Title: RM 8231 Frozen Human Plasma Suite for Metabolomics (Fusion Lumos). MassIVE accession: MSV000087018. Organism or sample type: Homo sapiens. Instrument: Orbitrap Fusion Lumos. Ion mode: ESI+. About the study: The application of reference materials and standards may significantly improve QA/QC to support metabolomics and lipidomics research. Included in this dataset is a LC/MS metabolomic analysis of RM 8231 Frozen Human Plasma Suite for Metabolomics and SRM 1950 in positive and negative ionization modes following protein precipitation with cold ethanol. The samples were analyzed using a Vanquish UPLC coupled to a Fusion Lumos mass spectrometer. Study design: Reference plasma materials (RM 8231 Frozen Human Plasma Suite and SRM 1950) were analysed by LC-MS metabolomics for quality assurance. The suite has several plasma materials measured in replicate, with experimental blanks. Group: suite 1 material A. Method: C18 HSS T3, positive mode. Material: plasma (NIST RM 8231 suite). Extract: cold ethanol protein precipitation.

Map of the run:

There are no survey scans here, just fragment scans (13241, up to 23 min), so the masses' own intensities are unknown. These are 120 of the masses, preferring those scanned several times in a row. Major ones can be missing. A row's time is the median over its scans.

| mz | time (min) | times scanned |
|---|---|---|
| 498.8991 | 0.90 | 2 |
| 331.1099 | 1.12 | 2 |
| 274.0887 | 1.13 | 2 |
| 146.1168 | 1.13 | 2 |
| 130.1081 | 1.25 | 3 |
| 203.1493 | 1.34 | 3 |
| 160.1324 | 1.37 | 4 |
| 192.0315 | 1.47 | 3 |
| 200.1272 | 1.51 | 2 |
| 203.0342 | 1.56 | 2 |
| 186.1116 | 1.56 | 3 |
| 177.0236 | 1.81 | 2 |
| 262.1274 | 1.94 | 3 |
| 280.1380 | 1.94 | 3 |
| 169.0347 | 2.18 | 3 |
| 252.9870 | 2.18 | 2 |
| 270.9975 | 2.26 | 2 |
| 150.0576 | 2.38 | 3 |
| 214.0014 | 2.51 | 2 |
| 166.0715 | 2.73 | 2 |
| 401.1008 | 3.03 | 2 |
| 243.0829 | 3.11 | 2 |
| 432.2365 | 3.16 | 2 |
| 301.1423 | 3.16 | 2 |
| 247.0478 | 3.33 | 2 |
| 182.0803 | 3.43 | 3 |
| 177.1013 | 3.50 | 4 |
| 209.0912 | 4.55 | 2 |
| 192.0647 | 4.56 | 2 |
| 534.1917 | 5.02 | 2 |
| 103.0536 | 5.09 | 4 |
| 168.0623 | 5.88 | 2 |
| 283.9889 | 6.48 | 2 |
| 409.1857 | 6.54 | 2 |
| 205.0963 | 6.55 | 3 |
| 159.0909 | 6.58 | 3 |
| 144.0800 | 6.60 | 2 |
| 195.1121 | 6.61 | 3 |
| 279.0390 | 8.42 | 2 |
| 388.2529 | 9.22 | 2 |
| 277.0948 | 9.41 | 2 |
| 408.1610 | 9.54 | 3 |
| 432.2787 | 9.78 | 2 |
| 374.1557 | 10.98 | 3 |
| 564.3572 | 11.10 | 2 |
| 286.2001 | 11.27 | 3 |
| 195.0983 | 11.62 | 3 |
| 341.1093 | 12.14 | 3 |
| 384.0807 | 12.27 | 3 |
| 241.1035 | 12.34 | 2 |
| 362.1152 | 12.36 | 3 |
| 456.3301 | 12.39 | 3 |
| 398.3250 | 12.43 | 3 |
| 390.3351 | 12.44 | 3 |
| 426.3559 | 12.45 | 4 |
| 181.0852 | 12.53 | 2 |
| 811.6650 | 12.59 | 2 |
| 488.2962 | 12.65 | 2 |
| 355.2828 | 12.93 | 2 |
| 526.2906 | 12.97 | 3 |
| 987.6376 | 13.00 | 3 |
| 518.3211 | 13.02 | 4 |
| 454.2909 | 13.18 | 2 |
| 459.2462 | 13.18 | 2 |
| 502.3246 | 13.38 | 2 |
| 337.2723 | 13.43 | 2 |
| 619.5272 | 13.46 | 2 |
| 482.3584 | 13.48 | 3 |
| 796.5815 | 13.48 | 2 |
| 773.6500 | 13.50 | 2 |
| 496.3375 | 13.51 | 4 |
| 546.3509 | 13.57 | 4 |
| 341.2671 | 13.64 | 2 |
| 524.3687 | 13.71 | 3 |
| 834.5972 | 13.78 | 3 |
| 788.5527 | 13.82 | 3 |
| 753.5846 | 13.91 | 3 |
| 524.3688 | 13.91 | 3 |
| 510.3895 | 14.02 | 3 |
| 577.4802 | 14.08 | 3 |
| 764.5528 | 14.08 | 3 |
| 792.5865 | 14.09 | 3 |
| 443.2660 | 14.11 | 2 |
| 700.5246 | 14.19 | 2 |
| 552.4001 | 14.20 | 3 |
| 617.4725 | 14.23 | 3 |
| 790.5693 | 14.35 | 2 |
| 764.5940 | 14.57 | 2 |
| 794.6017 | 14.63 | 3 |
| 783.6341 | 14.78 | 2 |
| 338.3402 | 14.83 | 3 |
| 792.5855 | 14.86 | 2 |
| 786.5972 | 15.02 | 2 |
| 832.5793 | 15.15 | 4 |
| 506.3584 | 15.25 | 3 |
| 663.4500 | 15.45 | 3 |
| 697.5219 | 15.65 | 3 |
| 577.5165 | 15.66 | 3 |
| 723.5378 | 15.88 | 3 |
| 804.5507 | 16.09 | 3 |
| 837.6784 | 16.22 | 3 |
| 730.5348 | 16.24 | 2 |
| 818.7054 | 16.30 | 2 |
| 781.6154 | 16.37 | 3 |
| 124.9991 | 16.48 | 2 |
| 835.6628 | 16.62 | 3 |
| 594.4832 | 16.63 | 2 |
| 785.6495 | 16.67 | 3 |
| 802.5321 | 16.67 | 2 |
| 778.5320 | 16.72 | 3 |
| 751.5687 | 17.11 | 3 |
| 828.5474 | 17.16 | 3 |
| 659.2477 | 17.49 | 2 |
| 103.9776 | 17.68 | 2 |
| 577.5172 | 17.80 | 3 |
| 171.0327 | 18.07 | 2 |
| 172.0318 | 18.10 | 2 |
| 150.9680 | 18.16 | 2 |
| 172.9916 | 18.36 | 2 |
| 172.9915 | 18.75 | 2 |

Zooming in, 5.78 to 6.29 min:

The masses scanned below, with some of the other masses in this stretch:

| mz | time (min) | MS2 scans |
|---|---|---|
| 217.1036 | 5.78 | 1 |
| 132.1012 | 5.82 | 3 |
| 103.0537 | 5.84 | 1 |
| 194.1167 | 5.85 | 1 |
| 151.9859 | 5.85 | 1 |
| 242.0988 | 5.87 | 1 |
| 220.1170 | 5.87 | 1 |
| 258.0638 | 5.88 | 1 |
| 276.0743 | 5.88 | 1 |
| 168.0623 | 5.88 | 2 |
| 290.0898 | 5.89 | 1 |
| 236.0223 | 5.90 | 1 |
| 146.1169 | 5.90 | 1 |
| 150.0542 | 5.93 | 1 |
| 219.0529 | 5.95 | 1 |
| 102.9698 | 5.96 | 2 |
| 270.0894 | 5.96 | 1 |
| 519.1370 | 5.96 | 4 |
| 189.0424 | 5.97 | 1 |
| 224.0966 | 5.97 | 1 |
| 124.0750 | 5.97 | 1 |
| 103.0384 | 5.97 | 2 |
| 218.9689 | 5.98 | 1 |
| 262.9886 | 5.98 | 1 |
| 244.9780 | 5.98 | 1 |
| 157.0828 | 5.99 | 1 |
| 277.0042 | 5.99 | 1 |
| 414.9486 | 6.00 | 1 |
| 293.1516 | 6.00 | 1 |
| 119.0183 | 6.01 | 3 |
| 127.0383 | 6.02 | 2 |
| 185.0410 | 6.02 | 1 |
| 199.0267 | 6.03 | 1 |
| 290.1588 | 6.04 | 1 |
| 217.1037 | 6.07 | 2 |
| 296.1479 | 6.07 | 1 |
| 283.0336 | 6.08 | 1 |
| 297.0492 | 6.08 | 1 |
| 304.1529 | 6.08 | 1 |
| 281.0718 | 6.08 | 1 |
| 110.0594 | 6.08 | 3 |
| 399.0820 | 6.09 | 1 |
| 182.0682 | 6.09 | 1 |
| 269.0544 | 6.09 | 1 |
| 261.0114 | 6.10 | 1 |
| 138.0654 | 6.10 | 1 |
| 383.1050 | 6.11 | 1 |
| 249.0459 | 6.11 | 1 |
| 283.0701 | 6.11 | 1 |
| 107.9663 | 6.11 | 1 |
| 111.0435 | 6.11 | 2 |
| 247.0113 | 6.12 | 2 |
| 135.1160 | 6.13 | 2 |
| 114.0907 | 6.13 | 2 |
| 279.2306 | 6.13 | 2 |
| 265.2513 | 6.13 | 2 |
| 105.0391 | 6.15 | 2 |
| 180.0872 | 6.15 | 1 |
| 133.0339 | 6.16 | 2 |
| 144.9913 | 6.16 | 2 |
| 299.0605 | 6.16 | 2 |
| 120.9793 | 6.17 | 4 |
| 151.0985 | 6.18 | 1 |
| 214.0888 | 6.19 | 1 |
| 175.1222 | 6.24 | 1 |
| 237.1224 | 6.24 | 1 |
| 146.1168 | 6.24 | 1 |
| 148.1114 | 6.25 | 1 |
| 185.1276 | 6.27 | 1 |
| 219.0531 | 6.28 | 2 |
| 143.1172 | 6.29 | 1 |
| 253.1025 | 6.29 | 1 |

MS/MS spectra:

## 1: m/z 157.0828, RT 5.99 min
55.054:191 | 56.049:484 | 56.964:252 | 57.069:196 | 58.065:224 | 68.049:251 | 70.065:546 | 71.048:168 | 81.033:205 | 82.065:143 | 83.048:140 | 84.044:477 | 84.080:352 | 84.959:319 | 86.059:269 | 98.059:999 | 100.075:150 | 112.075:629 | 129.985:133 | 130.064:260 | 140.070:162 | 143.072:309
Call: Low-mass fragments fit 112.075 C6H10NO+, 100.075 C5H10NO+, 98.059 C5H8NO+, 86.059 C4H8NO+, 84.080 C5H10N+, 84.044 C4H6NO+, 83.048 C5H7O+, 82.065 C5H8N+, 81.033 C5H5O+, 57.069 C4H9+. Commonly read as 84.080 (lysine or pipecolate immonium), 84.044 (glutamate or glutamine fragment), though other structures fit.

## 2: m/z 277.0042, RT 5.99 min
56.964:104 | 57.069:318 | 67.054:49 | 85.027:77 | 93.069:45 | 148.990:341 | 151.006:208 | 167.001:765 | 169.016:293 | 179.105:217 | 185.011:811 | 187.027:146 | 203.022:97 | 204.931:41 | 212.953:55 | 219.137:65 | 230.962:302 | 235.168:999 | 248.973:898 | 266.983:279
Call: Reads as metal adduct ion.

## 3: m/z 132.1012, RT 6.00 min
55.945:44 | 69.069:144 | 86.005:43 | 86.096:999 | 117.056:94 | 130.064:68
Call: [M+H]+ of C6H13NO2; a weak lead is Isoleucine, CCC(C)C(N)C(=O)O or something close to it. Class: Carboxylic acids and derivatives.
Fragment ions:
86.096 C5H12N+ loss of CH2O2
69.069 C5H9+ loss of CH5NO2

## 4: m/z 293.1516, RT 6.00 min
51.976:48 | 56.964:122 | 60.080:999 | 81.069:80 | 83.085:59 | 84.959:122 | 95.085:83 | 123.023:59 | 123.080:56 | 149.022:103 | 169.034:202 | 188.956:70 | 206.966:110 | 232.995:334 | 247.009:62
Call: Low-mass fragments fit 123.080 C8H11O+, 95.085 C7H11+, 83.085 C6H11+, 81.069 C6H9+, 60.080 C3H10N+.

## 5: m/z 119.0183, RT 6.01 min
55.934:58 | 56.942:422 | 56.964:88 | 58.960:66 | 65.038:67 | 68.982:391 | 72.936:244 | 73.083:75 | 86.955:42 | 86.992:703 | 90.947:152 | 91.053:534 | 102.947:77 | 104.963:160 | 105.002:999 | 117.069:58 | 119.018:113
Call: Reads as inorganic or metal-containing ion.

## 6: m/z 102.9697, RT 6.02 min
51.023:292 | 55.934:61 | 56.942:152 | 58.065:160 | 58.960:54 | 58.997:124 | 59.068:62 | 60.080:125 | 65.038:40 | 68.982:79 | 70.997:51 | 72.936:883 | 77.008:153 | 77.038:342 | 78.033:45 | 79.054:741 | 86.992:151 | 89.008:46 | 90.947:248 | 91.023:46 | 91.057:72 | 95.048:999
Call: No confident match or formula.

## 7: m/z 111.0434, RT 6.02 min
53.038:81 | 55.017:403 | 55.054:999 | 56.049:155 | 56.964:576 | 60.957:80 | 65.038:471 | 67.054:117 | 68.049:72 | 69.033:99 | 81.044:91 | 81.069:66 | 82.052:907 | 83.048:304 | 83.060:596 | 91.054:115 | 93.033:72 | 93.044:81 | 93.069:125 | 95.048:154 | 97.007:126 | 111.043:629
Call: Ion C6H7O2+, likely [M+H]+ of C6H6O2; structure open.

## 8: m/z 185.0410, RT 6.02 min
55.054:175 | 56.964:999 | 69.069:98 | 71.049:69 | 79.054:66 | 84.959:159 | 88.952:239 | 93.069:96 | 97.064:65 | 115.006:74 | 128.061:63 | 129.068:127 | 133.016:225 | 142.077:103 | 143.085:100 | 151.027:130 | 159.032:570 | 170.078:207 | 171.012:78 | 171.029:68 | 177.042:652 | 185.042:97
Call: Best ion formula, uncertain: C6H10NaO5+. This spectrum alone may not be enough to confirm it. Much of the strong signal is not assigned to this ion.

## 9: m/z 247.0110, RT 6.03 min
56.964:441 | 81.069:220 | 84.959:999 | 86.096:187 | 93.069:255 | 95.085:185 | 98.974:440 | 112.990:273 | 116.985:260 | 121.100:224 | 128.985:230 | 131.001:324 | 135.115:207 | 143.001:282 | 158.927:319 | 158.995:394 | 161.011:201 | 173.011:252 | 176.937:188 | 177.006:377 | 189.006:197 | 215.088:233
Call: Probably not a sample metabolite as such: calcium adduct ion, CaC7H11O7+.

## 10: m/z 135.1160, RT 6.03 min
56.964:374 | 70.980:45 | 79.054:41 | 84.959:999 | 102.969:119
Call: Best ion formula, uncertain: C10H15+. Another ion of the same compound would help confirm this. Much of the strong signal is not assigned to this ion.

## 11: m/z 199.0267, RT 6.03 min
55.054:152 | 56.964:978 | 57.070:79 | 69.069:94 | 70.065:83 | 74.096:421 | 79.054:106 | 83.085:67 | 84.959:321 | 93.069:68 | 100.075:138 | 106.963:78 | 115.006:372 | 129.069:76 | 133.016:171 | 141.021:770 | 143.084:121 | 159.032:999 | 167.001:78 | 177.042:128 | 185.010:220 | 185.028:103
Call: Probably not a sample metabolite as such: calcium adduct ion, CaC7H11O4+.

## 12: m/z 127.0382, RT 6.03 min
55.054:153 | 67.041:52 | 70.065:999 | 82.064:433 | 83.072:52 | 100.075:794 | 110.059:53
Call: Low-mass fragments fit 55.054 C4H7+.

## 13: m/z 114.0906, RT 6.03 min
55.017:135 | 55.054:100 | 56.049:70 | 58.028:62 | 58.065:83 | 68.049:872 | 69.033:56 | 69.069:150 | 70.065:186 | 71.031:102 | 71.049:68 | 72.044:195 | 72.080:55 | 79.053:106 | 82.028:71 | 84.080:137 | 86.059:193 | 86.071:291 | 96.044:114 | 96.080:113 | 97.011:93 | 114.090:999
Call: Ion C6H12NO+, likely [M+H]+ of C6H11NO; structure open.
Chance of each structure for C6H11NO [M+H]+:
Caprolactam, OC1=NCCCCC1 (0.33)
2-imino-4-methylpentanal, CC(C)CC(=N)C=O (0.05)
2-iminohexanal, CCCCC(=N)C=O (0.05)
not listed (0.57)
Fragment ions:
114.090 C6H12NO+ (precursor)
96.080 C6H10N+ loss of H2O
86.059 C4H8NO+ loss of C2H4
84.080 C5H10N+ loss of CH2O
79.053 C6H7+ loss of H2O + NH3
72.080 C4H10N+ loss of C2H2O
72.044 C3H6NO+ loss of C3H6
71.049 C4H7O+ loss of C2H5N
70.065 C4H8N+ loss of C2H4O
69.069 C5H9+ loss of CH3NO
69.033 C4H5O+ loss of C2H7N
68.049 C4H6N+ loss of C2H6O
58.065 C3H8N+ loss of C3H4O
58.028 C2H4NO+ loss of C4H8
56.049 C3H6N+ loss of C3H6O
55.054 C4H7+ loss of C2H5NO
55.017 C3H3O+ loss of C3H9N

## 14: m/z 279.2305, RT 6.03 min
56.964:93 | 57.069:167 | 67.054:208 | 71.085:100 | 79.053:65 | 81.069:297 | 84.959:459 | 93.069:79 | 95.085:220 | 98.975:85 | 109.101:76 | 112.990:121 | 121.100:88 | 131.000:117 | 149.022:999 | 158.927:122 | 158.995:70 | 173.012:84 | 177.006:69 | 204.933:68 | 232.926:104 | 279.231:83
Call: Best ion formula, uncertain: C18H31O2+. Much of the strong signal is not assigned to this ion.

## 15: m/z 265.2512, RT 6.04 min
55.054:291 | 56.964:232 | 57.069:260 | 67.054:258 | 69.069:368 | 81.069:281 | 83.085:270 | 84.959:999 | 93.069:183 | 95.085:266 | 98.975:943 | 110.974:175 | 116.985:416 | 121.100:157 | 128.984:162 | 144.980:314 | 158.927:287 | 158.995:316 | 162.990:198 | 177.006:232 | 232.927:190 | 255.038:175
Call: Ion formula C18H33O+; adduct and structure open. Much of the strong signal is not assigned to this ion.

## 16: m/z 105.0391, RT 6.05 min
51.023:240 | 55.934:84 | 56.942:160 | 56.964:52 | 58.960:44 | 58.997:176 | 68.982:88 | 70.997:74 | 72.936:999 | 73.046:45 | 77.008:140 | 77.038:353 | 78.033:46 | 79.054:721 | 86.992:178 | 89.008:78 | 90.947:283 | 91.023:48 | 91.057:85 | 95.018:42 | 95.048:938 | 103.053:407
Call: Precursor loses C2H4 to 77.008, C2H6O to 58.997.

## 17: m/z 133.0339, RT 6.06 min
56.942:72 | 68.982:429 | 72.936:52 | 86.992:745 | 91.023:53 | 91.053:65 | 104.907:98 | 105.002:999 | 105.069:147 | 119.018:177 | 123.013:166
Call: Probably not a sample metabolite as such: magnesium adduct ion, MgC3H9O4+.

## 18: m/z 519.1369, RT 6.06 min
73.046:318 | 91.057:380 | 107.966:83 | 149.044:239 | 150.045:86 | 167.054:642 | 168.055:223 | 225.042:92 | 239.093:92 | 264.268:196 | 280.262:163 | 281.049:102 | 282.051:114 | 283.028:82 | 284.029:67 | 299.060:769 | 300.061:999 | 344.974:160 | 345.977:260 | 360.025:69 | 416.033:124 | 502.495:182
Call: Low-mass fragments fit 168.055 C10H6N3+.

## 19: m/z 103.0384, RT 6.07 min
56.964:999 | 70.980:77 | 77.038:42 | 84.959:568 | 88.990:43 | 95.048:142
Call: Best ion formula, uncertain: C4H7O3+. This spectrum alone may not be enough to confirm it. Much of the strong signal is not assigned to this ion.

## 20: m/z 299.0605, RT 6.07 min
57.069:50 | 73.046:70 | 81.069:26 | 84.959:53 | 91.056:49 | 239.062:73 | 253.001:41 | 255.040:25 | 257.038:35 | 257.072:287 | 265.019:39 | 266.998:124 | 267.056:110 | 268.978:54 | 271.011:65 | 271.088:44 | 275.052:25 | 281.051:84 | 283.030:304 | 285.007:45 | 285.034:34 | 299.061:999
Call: Low-mass fragments fit 81.069 C6H9+, 57.069 C4H9+.

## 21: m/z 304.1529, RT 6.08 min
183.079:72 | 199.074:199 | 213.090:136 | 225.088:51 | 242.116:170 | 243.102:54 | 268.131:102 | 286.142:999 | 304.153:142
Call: Ion C17H22NO4+, likely [M+H]+ of C17H21NO4; structure open. Class: Phenanthrenes and derivatives.
Chance of each structure for C17H21NO4 [M+H]+:
nor-6-Oxycodol, COc1ccc2c3c1OC1C(O)CCC4(O)C(C2)NCCC314 (0.38)
Hydromorphinol, CN1CCC23c4c5ccc(O)c4OC2C(O)CCC3(O)C1C5 (0.11)
COc1ccc2c(c1O)C13CCNC(C2)C1(O)CCC(=O)C3 (0.07)
not listed (0.44)
Fragment ions:
304.153 C17H22NO4+ (precursor)
286.142 C17H20NO3+ loss of H2O
268.131 C17H18NO2+ loss of 2 H2O
242.116 C15H16NO2+ loss of C2H6O2
225.088 C15H13O2+
199.074 C13H11O2+
183.079 C13H11O+

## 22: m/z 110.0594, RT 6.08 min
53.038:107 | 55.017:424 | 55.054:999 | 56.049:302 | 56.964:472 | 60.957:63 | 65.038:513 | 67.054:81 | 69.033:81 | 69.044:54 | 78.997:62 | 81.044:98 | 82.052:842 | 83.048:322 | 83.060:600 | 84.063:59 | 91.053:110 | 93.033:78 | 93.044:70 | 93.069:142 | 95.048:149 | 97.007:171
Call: Ion formula C6H8NO+; adduct and structure open. This scan alone may not settle the call.
Chance of each structure for C6H9NO2 [M+H-H2O]+:
N-Ethylsuccinimide, CCN1C(=O)CCC1=O (0.10)
not listed (0.90)
Fragment ions:
93.033 C6H5O+ loss of NH3
83.048 C5H7O+ loss of HCN
69.033 C4H5O+ loss of C2H3N
67.054 C5H7+ loss of HNCO
65.038 C5H5+ loss of CH3NO
56.049 C3H6N+ loss of C3H2O
55.054 C4H7+ loss of C2HNO
55.017 C3H3O+ loss of C3H5N
53.038 C4H5+ loss of C2H3NO

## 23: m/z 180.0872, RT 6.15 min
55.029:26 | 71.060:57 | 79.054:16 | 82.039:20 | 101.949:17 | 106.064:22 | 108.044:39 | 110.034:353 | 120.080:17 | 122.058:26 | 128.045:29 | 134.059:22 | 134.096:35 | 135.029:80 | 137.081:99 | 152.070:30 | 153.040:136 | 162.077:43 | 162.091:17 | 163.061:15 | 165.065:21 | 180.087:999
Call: Ion C7H10N5O+, likely [M+H]+ of C7H9N5O; structure open. Class: Imidazopyrimidines.
Chance of each structure for C7H9N5O [M+H]+:
CN(C)c1nc2nc[nH]c2c(=O)[nH]1 (0.50)
not listed (0.50)
Fragment ions:
180.087 C7H10N5O+ (precursor)
163.061 C7H7N4O+ loss of NH3
162.077 C7H8N5+ loss of H2O
137.081 C6H9N4+ loss of HNCO
135.029 C5H3N4O+ loss of C2H7N
110.034 C4H4N3O+ loss of C3H6N2
82.039 C3H4N3+ loss of C4H6N2O
71.060 C3H7N2+
55.029 C2H3N2+

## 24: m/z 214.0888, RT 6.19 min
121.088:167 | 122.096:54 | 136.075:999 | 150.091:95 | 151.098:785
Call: Ion C10H16NO2S+, likely [M+H]+ of C10H15NO2S; structure open. Class: Pyridines and derivatives.
Chance of each structure for C10H15NO2S [M+H]+:
4-methoxy-3,5-dimethyl-2-(methylsulfinylmethyl)pyridine, COc1c(C)cnc(CS(C)=O)c1C (0.45)
not listed (0.55)
Fragment ions:
151.098 C9H13NO+•
150.091 C9H12NO+ loss of CH4OS
136.075 C8H10NO+ loss of C2H6OS
122.096 C8H12N+ loss of C2H4O2S
121.088 C8H11N+•

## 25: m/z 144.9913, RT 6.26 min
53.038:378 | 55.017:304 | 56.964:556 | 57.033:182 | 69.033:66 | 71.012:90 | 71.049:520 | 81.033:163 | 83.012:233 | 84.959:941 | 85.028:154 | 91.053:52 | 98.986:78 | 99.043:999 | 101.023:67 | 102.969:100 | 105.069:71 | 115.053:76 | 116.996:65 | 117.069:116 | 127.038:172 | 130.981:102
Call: Low-mass fragments fit 83.012 C4H3O2+, 71.012 C3H3O2+.

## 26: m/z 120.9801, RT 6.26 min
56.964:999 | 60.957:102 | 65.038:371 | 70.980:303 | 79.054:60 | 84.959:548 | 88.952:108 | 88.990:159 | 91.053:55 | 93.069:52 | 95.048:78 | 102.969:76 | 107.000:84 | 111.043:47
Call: Probably not a sample metabolite as such: calcium adduct ion, CaCH5O4+.

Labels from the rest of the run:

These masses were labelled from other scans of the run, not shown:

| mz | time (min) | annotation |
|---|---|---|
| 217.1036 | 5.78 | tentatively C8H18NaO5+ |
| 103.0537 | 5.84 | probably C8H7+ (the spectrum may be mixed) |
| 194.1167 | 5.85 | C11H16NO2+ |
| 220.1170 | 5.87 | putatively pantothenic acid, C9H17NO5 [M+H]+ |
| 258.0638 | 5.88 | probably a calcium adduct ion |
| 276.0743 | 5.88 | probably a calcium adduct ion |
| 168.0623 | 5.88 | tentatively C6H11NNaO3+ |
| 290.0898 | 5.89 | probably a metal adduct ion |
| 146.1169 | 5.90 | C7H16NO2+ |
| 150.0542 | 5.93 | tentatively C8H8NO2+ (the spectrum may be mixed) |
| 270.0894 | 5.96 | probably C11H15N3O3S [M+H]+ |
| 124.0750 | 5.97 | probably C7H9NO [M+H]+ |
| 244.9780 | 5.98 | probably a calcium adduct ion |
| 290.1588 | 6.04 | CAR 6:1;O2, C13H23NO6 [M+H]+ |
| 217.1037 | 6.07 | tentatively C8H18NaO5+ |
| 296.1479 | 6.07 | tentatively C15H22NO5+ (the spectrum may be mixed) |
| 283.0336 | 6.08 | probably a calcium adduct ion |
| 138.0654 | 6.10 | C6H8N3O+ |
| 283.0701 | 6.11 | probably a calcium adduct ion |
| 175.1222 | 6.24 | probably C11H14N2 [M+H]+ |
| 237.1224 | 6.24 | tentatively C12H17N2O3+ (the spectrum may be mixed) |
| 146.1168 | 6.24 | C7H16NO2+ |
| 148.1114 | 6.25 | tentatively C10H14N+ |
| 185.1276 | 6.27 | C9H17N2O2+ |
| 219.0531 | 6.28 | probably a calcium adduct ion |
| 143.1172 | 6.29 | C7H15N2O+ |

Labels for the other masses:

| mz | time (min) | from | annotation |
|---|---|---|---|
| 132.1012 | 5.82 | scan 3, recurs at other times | tentatively Isoleucine or an isomer, C6H13NO2 [M+H]+ (perhaps background, or a peak's tail) |
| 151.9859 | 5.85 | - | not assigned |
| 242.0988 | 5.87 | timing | probably [M+Na]+ of the molecule that gives 220.1170 (putatively pantothenic acid) |
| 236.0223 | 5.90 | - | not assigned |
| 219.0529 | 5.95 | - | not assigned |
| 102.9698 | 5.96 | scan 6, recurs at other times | not assigned (perhaps background, or a peak's tail) |
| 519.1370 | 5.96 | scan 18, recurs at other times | not assigned (perhaps background, or a peak's tail) |
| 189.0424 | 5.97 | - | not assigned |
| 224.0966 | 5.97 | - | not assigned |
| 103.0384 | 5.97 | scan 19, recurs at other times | tentatively C4H7O3+ (the spectrum may be mixed) (perhaps background, or a peak's tail) |
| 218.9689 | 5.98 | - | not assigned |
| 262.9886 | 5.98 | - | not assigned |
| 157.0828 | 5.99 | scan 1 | not assigned |
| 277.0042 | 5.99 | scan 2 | probably a metal adduct ion |
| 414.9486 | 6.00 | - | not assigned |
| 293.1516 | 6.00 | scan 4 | not assigned |
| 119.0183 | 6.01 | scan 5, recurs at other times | probably an inorganic or metal-containing ion (perhaps background, or a peak's tail) |
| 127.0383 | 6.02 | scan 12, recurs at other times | not assigned (perhaps background, or a peak's tail) |
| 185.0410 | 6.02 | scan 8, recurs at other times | tentatively C6H10NaO5+ (the spectrum may be mixed) (perhaps background, or a peak's tail) |
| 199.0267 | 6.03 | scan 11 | probably a calcium adduct ion |
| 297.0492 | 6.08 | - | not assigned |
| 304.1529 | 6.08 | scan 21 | probably C17H21NO4 [M+H]+ |
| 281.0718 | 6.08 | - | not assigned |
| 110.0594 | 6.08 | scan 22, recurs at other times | probably C6H8NO+ (perhaps background, or a peak's tail) |
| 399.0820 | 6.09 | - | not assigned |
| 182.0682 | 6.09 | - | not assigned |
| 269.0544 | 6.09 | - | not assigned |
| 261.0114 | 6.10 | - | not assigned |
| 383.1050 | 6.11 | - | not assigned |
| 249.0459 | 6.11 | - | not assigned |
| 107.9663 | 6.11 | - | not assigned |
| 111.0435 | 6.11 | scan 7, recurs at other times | probably C6H6O2 [M+H]+ (perhaps background, or a peak's tail) |
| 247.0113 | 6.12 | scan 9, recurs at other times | probably a calcium adduct ion (perhaps background, or a peak's tail) |
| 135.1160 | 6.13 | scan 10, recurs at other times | tentatively C10H15+ (the spectrum may be mixed) (perhaps background, or a peak's tail) |
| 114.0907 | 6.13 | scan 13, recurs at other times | probably C6H11NO [M+H]+ (perhaps background, or a peak's tail) |
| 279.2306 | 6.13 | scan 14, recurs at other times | tentatively C18H31O2+ (the spectrum may be mixed) (perhaps background, or a peak's tail) |
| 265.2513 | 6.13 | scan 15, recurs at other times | probably C18H33O+ (the spectrum may be mixed) (perhaps background, or a peak's tail) |
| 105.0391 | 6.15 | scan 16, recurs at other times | not assigned (perhaps background, or a peak's tail) |
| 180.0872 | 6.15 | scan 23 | probably C7H9N5O [M+H]+ |
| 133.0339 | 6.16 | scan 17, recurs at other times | probably a magnesium adduct ion (perhaps background, or a peak's tail) |
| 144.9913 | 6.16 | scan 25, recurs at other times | not assigned (perhaps background, or a peak's tail) |
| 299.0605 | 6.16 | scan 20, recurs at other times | not assigned (perhaps background, or a peak's tail) |
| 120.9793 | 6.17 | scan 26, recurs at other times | probably a calcium adduct ion (perhaps background, or a peak's tail) |
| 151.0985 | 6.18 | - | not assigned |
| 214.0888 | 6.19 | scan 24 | probably C10H15NO2S [M+H]+ |
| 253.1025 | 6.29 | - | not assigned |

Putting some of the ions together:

- At 5.87 min, 2 masses probably come from one molecule, putatively pantothenic acid (C9H17NO5): 220.1170 [M+H]+ and 242.0988 [M+Na]+.